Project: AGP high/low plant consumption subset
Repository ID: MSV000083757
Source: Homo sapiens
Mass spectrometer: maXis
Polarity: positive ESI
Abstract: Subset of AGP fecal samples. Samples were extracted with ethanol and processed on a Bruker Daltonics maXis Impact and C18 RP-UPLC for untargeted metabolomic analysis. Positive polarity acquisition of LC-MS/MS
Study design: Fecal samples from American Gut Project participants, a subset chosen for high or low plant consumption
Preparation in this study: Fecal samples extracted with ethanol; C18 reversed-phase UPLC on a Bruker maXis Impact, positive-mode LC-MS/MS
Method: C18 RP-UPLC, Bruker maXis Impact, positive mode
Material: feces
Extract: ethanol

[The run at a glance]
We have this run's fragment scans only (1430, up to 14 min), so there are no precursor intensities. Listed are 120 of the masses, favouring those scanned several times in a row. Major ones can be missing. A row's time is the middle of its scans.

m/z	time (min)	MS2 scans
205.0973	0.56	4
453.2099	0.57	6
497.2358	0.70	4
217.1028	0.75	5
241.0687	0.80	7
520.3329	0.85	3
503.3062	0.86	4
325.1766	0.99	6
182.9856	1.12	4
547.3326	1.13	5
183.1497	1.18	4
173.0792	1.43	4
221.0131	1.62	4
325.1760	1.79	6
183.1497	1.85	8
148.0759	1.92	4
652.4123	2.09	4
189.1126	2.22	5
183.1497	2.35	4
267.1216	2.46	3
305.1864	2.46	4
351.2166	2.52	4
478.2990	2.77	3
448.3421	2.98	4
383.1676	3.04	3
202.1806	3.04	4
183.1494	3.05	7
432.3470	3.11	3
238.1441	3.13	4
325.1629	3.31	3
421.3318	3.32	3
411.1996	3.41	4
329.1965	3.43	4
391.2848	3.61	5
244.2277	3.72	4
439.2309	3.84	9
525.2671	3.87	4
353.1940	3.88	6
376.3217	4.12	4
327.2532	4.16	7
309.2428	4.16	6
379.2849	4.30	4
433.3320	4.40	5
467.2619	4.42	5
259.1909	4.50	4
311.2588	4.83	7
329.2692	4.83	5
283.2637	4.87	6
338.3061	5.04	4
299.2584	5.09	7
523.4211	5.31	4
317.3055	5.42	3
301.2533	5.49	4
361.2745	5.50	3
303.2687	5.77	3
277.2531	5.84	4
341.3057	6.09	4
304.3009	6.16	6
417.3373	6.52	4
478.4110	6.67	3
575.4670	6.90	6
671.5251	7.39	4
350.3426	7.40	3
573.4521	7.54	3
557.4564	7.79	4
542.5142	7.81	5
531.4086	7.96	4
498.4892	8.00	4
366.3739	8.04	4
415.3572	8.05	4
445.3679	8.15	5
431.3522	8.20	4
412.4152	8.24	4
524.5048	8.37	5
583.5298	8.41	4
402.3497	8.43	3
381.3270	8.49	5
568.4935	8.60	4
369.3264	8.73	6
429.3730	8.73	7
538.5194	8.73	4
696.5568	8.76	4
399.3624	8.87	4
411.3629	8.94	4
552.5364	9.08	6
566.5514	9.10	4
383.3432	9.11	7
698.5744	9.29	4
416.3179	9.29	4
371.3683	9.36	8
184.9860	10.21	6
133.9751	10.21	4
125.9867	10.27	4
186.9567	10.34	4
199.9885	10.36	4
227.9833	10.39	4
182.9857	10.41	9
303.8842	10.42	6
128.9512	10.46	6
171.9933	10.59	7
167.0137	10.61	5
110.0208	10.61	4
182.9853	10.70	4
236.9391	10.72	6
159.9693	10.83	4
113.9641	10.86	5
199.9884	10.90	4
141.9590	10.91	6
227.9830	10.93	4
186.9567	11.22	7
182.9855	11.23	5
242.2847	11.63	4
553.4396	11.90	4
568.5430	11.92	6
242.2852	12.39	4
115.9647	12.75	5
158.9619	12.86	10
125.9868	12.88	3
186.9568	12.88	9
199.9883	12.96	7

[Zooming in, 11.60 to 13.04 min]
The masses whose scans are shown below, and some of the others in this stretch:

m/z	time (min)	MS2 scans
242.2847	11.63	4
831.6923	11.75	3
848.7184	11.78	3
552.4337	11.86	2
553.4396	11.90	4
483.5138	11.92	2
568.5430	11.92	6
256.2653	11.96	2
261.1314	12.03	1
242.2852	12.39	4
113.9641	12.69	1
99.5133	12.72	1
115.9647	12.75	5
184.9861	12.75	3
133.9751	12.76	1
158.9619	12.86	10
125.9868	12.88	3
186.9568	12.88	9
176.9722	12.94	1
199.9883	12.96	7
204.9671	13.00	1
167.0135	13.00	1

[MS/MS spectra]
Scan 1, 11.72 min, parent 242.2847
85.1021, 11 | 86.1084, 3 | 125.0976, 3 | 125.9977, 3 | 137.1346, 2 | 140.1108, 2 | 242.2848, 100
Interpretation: Ion formula C16H36N+; adduct and structure open.

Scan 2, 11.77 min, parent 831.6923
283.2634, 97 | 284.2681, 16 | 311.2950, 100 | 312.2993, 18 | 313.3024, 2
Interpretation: Ion formula C48H95O10+; adduct and structure open. Another ion of the same compound would help confirm this. Estimated probability 0.92.
Peak formulas, by exact mass:
- 283.2634 C18H35O2+
- 311.2950 C20H39O2+

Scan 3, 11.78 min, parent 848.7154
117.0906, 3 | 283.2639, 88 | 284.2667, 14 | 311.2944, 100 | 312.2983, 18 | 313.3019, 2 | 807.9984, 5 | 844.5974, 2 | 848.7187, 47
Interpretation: C48H98NO10+; most likely C48H94O10 as [M+NH4]+. No structure assigned.

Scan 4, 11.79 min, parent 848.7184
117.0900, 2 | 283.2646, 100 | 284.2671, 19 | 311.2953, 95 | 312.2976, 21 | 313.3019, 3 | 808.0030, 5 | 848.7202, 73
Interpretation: C48H98NO10+; most likely C48H94O10 as [M+NH4]+. No structure assigned. Estimated probability 0.97.
Peak formulas, by exact mass:
- 283.2646 C18H35O2+
- 311.2953 C20H39O2+
- 848.7202 precursor
Chance of each structure for C48H94O10 [M+NH4]+:
- CCCCCCCCCCCCCCCCCC(=O)OCCOCCOCCOCCOCCOCCOCCOC(=O)CCCCCCCCCCCCCCC: 0.57
- none of these: 0.43

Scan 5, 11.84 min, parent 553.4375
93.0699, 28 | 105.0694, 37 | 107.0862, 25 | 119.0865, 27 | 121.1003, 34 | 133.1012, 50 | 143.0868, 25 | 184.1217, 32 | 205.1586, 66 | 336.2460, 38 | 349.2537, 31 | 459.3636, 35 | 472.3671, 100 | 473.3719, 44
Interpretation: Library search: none. Formula: undetermined. Small ions: 133.1012 C10H13+, 119.0865 C9H11+, 107.0862 C8H11+, 93.0699 C7H9+.

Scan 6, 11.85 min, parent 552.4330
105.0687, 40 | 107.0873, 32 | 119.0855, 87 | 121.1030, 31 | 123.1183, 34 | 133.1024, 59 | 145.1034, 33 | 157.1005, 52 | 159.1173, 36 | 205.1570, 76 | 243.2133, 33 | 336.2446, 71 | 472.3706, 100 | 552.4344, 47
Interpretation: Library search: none. Formula: undetermined. Small ions: 159.1173 C12H15+.

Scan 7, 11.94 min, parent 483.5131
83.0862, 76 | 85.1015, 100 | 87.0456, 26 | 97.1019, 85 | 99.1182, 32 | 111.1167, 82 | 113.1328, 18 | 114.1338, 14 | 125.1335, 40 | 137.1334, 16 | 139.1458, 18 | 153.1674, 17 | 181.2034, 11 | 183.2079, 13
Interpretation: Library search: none. Formula: undetermined. Small ions: 137.1334 C10H17+, 125.1335 C9H17+, 113.1328 C8H17+, 97.1019 C7H13+, 85.1015 C6H13+, 83.0862 C6H11+.

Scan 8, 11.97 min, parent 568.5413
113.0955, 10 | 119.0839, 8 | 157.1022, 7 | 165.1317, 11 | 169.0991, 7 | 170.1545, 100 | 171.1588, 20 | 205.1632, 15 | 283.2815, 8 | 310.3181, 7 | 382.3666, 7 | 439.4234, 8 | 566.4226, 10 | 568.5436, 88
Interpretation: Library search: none. Formula: undetermined. Small ions: 170.1545 C10H20NO+, 157.1022 C12H13+.

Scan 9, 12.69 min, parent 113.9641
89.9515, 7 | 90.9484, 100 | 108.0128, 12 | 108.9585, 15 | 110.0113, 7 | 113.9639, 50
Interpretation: Reads as inorganic or metal-containing ion. Estimated probability 0.65.

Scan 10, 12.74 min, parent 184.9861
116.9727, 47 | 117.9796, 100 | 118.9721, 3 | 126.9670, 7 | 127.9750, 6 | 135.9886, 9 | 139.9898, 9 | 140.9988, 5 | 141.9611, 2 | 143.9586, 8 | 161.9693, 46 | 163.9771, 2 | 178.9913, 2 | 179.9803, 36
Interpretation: Reads as inorganic or metal-containing ion. Estimated probability 0.80.

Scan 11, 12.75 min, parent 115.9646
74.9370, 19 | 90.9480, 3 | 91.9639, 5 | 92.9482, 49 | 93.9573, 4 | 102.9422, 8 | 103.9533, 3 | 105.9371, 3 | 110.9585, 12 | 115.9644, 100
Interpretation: Reads as inorganic or metal-containing ion. Estimated probability 0.80.

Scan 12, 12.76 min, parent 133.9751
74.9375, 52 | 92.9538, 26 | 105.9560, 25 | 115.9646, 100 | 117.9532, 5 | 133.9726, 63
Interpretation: Reads as inorganic or metal-containing ion. Estimated probability 0.65.

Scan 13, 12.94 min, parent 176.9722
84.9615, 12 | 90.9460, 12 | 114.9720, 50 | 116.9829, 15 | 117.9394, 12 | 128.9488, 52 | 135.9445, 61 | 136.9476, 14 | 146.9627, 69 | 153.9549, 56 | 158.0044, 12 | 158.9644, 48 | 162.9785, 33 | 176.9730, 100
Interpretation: Reads as inorganic or metal-containing ion. Estimated probability 0.80.

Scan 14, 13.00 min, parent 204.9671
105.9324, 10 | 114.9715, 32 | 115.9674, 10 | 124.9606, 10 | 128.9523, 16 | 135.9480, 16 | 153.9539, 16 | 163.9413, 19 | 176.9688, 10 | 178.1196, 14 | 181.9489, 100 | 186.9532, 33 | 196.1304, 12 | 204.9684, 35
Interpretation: Reads as inorganic or metal-containing ion. Estimated probability 0.65.

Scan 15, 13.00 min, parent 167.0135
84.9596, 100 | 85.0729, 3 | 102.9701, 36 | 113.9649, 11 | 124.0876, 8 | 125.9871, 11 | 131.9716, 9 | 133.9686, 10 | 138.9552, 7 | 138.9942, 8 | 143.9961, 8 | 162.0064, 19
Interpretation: Reads as inorganic or metal-containing ion. Estimated probability 0.80.

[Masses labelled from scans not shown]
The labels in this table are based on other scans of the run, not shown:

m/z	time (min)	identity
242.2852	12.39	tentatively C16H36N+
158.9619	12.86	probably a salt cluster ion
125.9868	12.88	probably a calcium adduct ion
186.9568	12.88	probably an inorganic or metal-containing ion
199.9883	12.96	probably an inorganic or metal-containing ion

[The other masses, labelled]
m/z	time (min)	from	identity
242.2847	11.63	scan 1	probably C16H36N+
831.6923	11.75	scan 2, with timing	probably [M+H]+ of the molecule that gives 848.7184 (C48H94O10)
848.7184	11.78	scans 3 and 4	probably C48H94O10 [M+NH4]+
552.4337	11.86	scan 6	unknown
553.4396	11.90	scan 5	unknown
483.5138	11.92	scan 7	unknown
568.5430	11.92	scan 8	unknown
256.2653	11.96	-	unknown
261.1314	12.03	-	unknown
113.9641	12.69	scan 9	probably an inorganic or metal-containing ion
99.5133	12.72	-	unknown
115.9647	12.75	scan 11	probably an inorganic or metal-containing ion
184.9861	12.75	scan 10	probably an inorganic or metal-containing ion
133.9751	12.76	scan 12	probably an inorganic or metal-containing ion
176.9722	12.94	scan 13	probably an inorganic or metal-containing ion
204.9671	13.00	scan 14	probably an inorganic or metal-containing ion
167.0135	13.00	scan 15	probably an inorganic or metal-containing ion

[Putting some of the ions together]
- At 11.78 min, 2 masses probably come from one molecule, C48H94O10: 848.7184 [M+NH4]+ and 831.6923 [M+H]+.